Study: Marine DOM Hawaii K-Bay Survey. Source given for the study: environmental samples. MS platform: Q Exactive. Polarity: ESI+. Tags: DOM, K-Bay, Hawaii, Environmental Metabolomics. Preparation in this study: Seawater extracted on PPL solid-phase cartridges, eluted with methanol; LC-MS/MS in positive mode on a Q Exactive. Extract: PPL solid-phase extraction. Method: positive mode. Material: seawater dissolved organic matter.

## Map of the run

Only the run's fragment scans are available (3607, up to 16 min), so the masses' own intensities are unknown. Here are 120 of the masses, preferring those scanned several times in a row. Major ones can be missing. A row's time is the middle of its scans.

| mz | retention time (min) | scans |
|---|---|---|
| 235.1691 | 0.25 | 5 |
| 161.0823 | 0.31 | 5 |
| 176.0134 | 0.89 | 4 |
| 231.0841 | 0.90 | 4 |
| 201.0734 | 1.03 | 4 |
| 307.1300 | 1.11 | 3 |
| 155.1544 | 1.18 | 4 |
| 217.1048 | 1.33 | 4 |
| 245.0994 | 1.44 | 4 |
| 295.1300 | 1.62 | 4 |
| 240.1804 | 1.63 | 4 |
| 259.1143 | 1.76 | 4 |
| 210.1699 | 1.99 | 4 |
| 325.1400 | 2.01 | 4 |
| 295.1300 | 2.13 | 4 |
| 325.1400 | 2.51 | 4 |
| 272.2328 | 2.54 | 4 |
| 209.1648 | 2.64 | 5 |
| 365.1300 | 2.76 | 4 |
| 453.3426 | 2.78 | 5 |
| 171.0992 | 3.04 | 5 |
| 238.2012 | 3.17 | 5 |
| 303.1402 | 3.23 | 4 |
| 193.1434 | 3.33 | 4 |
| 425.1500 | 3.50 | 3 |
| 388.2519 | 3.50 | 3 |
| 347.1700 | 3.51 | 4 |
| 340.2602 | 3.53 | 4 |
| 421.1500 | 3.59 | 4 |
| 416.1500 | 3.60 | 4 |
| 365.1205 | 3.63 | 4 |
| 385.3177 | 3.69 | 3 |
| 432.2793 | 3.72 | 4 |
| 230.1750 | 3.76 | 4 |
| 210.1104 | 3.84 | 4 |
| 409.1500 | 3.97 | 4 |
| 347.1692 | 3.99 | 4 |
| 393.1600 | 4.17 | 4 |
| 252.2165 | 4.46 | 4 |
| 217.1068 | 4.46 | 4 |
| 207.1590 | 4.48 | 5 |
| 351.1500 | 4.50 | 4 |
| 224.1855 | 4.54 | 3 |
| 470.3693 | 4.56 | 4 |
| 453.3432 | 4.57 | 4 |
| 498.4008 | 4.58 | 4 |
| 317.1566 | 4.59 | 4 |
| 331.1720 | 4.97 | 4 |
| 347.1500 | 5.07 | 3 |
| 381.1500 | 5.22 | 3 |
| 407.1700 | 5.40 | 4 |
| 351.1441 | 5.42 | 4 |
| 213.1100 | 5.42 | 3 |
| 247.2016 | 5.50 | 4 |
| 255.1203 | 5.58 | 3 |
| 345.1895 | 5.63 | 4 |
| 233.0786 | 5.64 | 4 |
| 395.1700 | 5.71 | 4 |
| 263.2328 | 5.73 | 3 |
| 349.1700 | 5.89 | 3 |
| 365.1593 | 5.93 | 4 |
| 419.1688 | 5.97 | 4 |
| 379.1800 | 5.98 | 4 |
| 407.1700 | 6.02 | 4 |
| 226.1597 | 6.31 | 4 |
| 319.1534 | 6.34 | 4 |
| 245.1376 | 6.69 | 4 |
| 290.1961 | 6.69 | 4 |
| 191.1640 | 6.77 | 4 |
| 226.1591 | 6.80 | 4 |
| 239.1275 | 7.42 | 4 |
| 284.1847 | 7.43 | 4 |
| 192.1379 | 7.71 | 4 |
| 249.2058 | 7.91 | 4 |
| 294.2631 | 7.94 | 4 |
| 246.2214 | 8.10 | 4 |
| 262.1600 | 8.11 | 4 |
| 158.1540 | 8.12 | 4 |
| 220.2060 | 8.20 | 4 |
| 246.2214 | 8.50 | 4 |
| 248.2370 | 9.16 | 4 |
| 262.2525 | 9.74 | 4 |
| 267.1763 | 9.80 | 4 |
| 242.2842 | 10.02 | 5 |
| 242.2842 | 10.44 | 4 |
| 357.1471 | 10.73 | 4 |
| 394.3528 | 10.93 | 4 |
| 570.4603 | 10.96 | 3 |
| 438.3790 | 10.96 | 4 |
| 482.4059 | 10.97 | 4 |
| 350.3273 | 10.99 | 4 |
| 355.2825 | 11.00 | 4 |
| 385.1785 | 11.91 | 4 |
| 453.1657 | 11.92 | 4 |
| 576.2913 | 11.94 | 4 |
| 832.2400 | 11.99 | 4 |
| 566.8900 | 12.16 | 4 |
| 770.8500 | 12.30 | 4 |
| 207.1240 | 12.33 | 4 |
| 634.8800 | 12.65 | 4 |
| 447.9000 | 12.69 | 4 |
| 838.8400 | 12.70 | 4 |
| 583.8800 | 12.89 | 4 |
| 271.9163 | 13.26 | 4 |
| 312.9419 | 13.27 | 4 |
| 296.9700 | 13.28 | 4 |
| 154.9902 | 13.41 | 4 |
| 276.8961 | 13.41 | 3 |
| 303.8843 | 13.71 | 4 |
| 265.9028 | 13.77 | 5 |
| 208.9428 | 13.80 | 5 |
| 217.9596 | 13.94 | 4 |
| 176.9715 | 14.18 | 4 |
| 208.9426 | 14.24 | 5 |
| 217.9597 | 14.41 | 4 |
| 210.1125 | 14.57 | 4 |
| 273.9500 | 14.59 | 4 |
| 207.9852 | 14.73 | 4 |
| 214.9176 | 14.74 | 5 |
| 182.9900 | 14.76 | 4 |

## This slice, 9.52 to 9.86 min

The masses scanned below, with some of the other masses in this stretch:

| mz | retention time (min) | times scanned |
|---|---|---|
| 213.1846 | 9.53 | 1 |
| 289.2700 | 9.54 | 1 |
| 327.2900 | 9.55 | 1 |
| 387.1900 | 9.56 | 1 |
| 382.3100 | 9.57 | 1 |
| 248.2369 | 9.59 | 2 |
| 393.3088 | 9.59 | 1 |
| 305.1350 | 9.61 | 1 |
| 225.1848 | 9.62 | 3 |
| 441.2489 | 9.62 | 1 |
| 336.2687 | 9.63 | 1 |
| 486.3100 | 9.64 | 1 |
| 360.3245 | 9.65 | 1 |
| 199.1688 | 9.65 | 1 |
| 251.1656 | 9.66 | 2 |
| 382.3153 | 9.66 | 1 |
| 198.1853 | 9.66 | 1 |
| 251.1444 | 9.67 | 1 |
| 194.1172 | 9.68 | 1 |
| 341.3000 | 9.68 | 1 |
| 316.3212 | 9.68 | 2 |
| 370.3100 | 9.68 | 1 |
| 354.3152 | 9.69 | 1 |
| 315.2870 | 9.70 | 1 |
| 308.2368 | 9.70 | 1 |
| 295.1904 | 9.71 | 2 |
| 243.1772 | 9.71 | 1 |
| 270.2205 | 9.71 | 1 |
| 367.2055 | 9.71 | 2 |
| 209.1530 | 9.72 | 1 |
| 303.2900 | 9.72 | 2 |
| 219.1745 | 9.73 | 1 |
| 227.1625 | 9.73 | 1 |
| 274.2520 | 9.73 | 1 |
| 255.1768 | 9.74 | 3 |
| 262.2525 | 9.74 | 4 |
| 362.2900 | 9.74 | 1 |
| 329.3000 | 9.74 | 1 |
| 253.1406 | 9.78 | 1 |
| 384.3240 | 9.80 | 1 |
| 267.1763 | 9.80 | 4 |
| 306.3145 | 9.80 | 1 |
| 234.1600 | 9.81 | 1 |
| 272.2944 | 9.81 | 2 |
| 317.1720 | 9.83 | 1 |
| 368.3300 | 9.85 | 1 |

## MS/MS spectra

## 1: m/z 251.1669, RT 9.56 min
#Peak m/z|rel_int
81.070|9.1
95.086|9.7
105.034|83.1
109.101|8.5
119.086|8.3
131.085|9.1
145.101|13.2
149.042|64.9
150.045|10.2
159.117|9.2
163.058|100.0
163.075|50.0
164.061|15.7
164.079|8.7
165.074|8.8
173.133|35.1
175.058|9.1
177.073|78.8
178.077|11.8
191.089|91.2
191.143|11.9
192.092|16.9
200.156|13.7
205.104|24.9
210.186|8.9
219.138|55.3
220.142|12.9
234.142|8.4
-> Unassigned.

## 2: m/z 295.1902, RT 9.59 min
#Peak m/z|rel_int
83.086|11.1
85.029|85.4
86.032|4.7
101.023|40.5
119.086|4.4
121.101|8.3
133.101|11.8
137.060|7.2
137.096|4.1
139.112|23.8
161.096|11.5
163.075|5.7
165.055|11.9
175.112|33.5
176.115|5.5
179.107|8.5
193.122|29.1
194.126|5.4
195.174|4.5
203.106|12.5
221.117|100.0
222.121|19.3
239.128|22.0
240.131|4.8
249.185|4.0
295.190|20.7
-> C17H27O4+; most likely C17H26O4 as [M+H]+. No structure assigned.
Assigned peaks:
- 295.190 = C17H27O4+ (precursor)
- 249.185 = C16H25O2+
- 239.128 = C13H19O4+
- 221.117 = C13H17O3+
- 195.174 = C13H23O+
- 193.122 = C12H17O2+
- 179.107 = C11H15O2+
- 175.112 = C12H15O+
- 165.055 = C9H9O3+
- 163.075 = C10H11O2+
- 161.096 = C11H13O+
- 139.112 = C9H15O+
- 137.096 = C9H13O+
- 137.060 = C8H9O2+
- 133.101 = C10H13+
- 121.101 = C9H13+
- 119.086 = C9H11+
- 101.023 = C4H5O3+
- 85.029 = C4H5O2+
- 83.086 = C6H11+

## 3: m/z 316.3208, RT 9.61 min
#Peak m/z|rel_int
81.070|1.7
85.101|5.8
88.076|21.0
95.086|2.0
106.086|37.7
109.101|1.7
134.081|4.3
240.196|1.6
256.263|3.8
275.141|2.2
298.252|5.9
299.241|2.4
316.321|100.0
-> The ion is C19H42NO2+.
Assigned peaks:
- 316.321 = C19H42NO2+ (precursor)
- 256.263 = C16H34NO+
- 109.101 = C8H13+
- 95.086 = C7H11+
- 85.101 = C6H13+
- 81.070 = C6H9+

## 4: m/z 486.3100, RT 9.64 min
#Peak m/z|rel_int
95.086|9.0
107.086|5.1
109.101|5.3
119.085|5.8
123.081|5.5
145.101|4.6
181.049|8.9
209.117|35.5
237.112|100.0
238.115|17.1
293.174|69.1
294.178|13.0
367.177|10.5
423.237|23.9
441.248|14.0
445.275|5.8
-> C25H44NO8+; most likely C25H40O8 as [M+NH4]+. No structure assigned.
Assigned peaks:
- 441.248 = C23H37O8+
- 423.237 = C23H35O7+
- 293.174 = C17H25O4+
- 237.112 = C13H17O4+
- 209.117 = C12H17O3+
- 181.049 = C9H9O4+
- 145.101 = C11H13+
- 123.081 = C8H11O+
- 119.085 = C9H11+
- 109.101 = C8H13+
- 107.086 = C8H11+
- 95.086 = C7H11+

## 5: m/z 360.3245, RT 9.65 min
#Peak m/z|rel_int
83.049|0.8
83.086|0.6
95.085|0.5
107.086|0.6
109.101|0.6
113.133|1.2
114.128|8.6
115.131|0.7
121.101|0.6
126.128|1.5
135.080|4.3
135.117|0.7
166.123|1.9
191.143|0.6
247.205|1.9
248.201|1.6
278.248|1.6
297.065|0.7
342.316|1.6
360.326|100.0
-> C24H42NO+; most likely C24H41NO as [M+H]+. No structure assigned. Likely class: Benzene and substituted derivatives.
Assigned peaks:
- 360.326 = C24H42NO+ (precursor)
- 342.316 = C24H40N+
- 278.248 = C18H32NO+
- 248.201 = C16H26NO+
- 247.205 = C17H27O+
- 191.143 = C13H19O+
- 166.123 = C10H16NO+
- 135.117 = C10H15+
- 135.080 = C9H11O+
- 126.128 = C8H16N+
- 121.101 = C9H13+
- 114.128 = C7H16N+
- 113.133 = C8H17+
- 109.101 = C8H13+
- 107.086 = C8H11+
- 95.085 = C7H11+
- 83.086 = C6H11+
- 83.049 = C5H7O+

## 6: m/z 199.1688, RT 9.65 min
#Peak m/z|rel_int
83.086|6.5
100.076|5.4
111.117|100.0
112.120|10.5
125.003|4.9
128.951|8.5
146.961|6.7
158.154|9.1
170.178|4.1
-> The ion is C12H23O2+.
Assigned peaks:
- 111.117 = C8H15+
- 83.086 = C6H11+

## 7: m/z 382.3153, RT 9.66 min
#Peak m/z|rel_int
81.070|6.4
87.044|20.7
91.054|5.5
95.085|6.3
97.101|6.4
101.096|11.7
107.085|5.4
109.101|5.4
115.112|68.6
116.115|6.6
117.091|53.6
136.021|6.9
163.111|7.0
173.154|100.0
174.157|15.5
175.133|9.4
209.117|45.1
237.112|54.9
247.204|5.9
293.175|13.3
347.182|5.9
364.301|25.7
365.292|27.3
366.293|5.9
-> Low-mass fragments fit 109.101 C8H13+, 107.085 C8H11+, 97.101 C7H13+, 95.085 C7H11+, 91.054 C7H7+, 87.044 C4H7O2+, 81.070 C6H9+.

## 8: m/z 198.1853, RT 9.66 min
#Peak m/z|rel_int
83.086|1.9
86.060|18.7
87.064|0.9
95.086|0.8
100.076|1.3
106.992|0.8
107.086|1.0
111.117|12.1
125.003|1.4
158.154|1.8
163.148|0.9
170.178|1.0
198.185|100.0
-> C12H24NO+; most likely C12H23NO as [M+H]+. No structure assigned.
Assigned peaks:
- 198.185 = C12H24NO+ (precursor)
- 163.148 = C12H19+
- 158.154 = C9H20NO+
- 111.117 = C8H15+
- 107.086 = C8H11+
- 100.076 = C5H10NO+
- 95.086 = C7H11+
- 86.060 = C4H8NO+
- 83.086 = C6H11+

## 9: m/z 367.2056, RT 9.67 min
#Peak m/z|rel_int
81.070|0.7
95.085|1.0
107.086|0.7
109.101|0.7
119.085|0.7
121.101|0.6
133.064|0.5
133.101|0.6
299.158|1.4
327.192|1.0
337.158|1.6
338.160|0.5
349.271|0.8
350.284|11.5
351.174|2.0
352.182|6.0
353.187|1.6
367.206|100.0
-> Low-mass fragments fit 133.101 C10H13+, 119.085 C9H11+, 109.101 C8H13+, 107.086 C8H11+, 95.085 C7H11+, 81.070 C6H9+.

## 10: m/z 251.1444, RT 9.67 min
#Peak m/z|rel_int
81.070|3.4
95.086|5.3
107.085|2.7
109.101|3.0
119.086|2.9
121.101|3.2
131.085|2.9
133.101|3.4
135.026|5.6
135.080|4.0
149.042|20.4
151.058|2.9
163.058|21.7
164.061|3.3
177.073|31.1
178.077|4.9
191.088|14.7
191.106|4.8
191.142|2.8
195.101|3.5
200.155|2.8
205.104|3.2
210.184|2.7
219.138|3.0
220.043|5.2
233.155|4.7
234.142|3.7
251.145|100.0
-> Ion formula probably C15H23OS+. This scan alone may not settle the call.
Assigned peaks:
- 251.145 = C15H23OS+ (precursor)
- 205.104 = C13H17S+
- 191.142 = C13H19O+
- 191.088 = C12H15S+
- 177.073 = C11H13S+
- 163.058 = C10H11S+
- 151.058 = C9H11S+
- 149.042 = C9H9S+
- 135.080 = C9H11O+
- 135.026 = C8H7S+
- 133.101 = C10H13+
- 131.085 = C10H11+
- 121.101 = C9H13+
- 119.086 = C9H11+
- 109.101 = C8H13+
- 107.085 = C8H11+
- 95.086 = C7H11+
- 81.070 = C6H9+

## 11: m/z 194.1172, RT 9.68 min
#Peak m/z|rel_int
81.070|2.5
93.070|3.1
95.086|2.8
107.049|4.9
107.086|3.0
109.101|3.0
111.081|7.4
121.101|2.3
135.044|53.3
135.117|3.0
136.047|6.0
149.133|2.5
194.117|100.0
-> The ion is C11H16NO2+.
Assigned peaks:
- 194.117 = C11H16NO2+ (precursor)
- 135.117 = C10H15+
- 135.044 = C8H7O2+
- 121.101 = C9H13+
- 111.081 = C7H11O+
- 109.101 = C8H13+
- 107.086 = C8H11+
- 107.049 = C7H7O+
- 95.086 = C7H11+
- 93.070 = C7H9+
- 81.070 = C6H9+

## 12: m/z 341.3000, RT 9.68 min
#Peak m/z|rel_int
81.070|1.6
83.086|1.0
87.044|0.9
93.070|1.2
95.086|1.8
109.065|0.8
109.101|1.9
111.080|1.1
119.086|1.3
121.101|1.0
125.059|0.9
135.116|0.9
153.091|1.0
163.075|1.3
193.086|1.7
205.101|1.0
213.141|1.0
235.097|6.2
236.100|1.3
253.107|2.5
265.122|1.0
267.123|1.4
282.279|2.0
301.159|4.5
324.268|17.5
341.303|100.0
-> Low-mass fragments fit 135.116 C10H15+, 121.101 C9H13+, 119.086 C9H11+, 109.101 C8H13+, 95.086 C7H11+, 93.070 C7H9+, 87.044 C4H7O2+, 83.086 C6H11+, 81.070 C6H9+.

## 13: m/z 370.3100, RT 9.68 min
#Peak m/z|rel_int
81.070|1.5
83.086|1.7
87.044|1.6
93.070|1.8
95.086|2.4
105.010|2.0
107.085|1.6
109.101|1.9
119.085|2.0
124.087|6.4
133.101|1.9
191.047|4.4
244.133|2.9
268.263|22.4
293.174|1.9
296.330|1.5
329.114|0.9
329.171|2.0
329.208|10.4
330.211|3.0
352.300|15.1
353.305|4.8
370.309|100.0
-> Ion formula probably C25H40NO+.
Assigned peaks:
- 370.309 = C25H40NO+ (precursor)
- 352.300 = C25H38N+
- 268.263 = C17H34NO+
- 133.101 = C10H13+
- 119.085 = C9H11+
- 109.101 = C8H13+
- 107.085 = C8H11+
- 95.086 = C7H11+
- 93.070 = C7H9+
- 83.086 = C6H11+
- 81.070 = C6H9+

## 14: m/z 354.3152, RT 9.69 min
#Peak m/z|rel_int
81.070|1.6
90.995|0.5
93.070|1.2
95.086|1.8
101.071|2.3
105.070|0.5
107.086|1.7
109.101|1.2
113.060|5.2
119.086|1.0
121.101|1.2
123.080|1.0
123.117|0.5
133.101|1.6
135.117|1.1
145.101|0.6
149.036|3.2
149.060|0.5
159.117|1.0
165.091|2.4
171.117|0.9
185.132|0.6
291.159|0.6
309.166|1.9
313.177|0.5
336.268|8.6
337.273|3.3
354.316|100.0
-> Low-mass fragments fit 171.117 C13H15+, 159.117 C12H15+, 145.101 C11H13+, 135.117 C10H15+, 133.101 C10H13+, 123.117 C9H15+, 121.101 C9H13+, 119.086 C9H11+, 109.101 C8H13+, 107.086 C8H11+, 105.070 C8H9+, 101.071 C4H9N2O+, 95.086 C7H11+, 93.070 C7H9+, 81.070 C6H9+.

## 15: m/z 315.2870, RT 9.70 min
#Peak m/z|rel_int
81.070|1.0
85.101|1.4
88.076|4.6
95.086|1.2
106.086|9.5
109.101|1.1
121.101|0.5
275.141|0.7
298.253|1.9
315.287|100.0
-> Low-mass fragments fit 109.101 C8H13+, 106.086 C4H12NO2+, 95.086 C7H11+, 88.076 C4H10NO+, 85.101 C6H13+, 81.070 C6H9+.

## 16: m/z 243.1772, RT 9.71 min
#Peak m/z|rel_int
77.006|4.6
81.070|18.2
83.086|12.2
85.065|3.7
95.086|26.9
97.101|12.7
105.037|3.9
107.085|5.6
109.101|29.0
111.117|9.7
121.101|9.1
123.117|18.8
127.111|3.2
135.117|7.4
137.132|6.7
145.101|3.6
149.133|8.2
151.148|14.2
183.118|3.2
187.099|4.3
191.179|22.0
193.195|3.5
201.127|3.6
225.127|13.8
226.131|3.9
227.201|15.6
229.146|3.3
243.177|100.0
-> C14H27OS+; most likely C14H26OS as [M+H]+. No structure assigned. This scan alone may not settle the call.
Assigned peaks:
- 243.177 = C14H27OS+ (precursor)
- 193.195 = C14H25+
- 191.179 = C14H23+
- 151.148 = C11H19+
- 149.133 = C11H17+
- 137.132 = C10H17+
- 135.117 = C10H15+
- 127.111 = C8H15O+
- 123.117 = C9H15+
- 121.101 = C9H13+
- 111.117 = C8H15+
- 109.101 = C8H13+
- 107.085 = C8H11+
- 105.037 = C4H9OS+
- 97.101 = C7H13+
- 95.086 = C7H11+
- 85.065 = C5H9O+
- 83.086 = C6H11+
- 81.070 = C6H9+
- 77.006 = C2H5OS+

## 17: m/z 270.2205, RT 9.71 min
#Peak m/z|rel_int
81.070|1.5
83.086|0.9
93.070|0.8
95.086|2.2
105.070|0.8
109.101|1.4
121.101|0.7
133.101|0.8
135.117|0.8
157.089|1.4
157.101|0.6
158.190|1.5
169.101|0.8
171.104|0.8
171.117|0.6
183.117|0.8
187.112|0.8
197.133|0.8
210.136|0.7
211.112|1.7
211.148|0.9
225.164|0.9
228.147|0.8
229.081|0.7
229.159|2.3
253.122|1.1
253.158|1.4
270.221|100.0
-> Ion formula probably C19H28N+.
Assigned peaks:
- 270.221 = C19H28N+ (precursor)
- 225.164 = C17H21+
- 211.148 = C16H19+
- 197.133 = C15H17+
- 183.117 = C14H15+
- 171.117 = C13H15+
- 171.104 = C12H13N+•
- 169.101 = C13H13+
- 157.101 = C12H13+
- 157.089 = C11H11N+•
- 135.117 = C10H15+
- 133.101 = C10H13+
- 121.101 = C9H13+
- 109.101 = C8H13+
- 105.070 = C8H9+
- 95.086 = C7H11+
- 93.070 = C7H9+
- 83.086 = C6H11+
- 81.070 = C6H9+

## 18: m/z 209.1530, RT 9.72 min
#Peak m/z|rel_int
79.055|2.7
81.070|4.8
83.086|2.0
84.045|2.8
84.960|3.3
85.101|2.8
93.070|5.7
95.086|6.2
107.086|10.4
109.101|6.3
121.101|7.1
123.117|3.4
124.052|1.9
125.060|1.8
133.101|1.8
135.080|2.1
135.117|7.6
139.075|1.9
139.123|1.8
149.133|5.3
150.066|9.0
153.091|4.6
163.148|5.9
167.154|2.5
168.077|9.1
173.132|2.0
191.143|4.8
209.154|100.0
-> The ion is C13H21O2+.
Assigned peaks:
- 209.154 = C13H21O2+ (precursor)
- 191.143 = C13H19O+
- 173.132 = C13H17+
- 163.148 = C12H19+
- 153.091 = C9H13O2+
- 149.133 = C11H17+
- 139.075 = C8H11O2+
- 135.117 = C10H15+
- 135.080 = C9H11O+
- 133.101 = C10H13+
- 125.060 = C7H9O2+
- 124.052 = C7H8O2+•
- 123.117 = C9H15+
- 121.101 = C9H13+
- 109.101 = C8H13+
- 107.086 = C8H11+
- 95.086 = C7H11+
- 93.070 = C7H9+
- 85.101 = C6H13+
- 83.086 = C6H11+
- 81.070 = C6H9+
- 79.055 = C6H7+

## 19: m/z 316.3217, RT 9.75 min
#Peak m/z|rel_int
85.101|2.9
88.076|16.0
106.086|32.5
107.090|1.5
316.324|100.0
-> Formula candidates: C19H42NO2+ 0.83. Top candidate: [M+H]+ of C19H41NO2. Assuming C19H42NO2+: peaks explained: 106.086 C4H12NO2+, 88.076 C4H10NO+, 85.101 C6H13+.

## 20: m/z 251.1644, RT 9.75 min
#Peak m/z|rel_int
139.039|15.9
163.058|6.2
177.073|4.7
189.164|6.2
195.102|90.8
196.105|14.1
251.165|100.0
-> Tentatively 3,5-Di-Tert-Butyl-4-Hydroxybenzoic Acid, CC(C)(C)c1cc(C(=O)O)cc(C(C)(C)C)c1O (C15H22O3, [M+H]+). Likely class: Benzene and substituted derivatives.
Structure candidates for C15H22O3 [M+H]+, most likely first:
- 3,5-Di-Tert-Butyl-4-Hydroxybenzoic Acid, CC(C)(C)c1cc(C(=O)O)cc(C(C)(C)C)c1O, p=0.55
- something else, p=0.45
Assigned peaks:
- 251.165 = C15H23O3+ (precursor)
- 195.102 = C11H15O3+
- 189.164 = C14H21+
- 139.039 = C7H7O3+

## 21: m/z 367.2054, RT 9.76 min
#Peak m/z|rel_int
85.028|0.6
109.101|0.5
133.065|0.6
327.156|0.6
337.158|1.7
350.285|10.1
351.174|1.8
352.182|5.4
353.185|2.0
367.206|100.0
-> Low-mass fragments fit 109.101 C8H13+, 85.028 C4H5O2+.

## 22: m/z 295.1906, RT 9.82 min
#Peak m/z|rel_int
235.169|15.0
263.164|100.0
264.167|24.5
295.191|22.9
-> C17H27O4+; most likely C17H26O4 as [M+H]+. No structure assigned.
Assigned peaks:
- 295.191 = C17H27O4+ (precursor)
- 263.164 = C16H23O3+
- 235.169 = C15H23O2+

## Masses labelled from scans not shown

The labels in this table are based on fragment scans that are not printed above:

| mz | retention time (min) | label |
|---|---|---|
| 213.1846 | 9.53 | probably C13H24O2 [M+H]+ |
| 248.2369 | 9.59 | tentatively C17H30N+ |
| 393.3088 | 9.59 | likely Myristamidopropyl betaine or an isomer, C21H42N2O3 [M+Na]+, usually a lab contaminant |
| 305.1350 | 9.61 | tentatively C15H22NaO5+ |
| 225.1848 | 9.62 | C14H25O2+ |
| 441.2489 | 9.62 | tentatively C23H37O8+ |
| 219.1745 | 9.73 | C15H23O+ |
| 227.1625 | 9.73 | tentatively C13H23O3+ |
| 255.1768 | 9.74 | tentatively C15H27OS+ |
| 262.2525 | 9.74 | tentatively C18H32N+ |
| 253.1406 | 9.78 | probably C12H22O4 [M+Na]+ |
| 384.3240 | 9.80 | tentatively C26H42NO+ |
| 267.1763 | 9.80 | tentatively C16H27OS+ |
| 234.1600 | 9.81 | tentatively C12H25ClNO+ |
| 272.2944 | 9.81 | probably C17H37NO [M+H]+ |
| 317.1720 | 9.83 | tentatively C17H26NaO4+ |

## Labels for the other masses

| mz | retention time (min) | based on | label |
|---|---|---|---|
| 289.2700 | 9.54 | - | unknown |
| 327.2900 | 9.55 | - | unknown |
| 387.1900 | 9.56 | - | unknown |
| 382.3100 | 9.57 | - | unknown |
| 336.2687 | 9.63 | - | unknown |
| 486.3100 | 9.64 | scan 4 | probably C25H40O8 [M+NH4]+ |
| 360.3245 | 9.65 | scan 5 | probably C24H41NO [M+H]+ |
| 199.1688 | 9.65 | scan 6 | C12H23O2+ |
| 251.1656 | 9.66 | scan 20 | tentatively 3,5-Di-Tert-Butyl-4-Hydroxybenzoic Acid, C15H22O3 [M+H]+, usually a lab contaminant |
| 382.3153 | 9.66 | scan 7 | unknown |
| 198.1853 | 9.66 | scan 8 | probably C12H23NO [M+H]+ |
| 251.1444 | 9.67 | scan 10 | tentatively C15H23OS+ |
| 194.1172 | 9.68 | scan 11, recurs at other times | C11H16NO2+ (perhaps background, or a peak's tail) |
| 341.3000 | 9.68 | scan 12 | unknown |
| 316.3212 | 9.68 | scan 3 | C19H42NO2+ |
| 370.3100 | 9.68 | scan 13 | tentatively C25H40NO+ |
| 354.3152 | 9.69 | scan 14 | unknown |
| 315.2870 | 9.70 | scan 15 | unknown |
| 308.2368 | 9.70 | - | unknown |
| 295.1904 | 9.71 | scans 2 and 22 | probably C17H26O4 [M+H]+ |
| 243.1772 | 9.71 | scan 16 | probably C14H26OS [M+H]+ |
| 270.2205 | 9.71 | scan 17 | tentatively C19H28N+ |
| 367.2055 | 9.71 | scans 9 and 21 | unknown |
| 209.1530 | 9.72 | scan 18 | C13H21O2+ |
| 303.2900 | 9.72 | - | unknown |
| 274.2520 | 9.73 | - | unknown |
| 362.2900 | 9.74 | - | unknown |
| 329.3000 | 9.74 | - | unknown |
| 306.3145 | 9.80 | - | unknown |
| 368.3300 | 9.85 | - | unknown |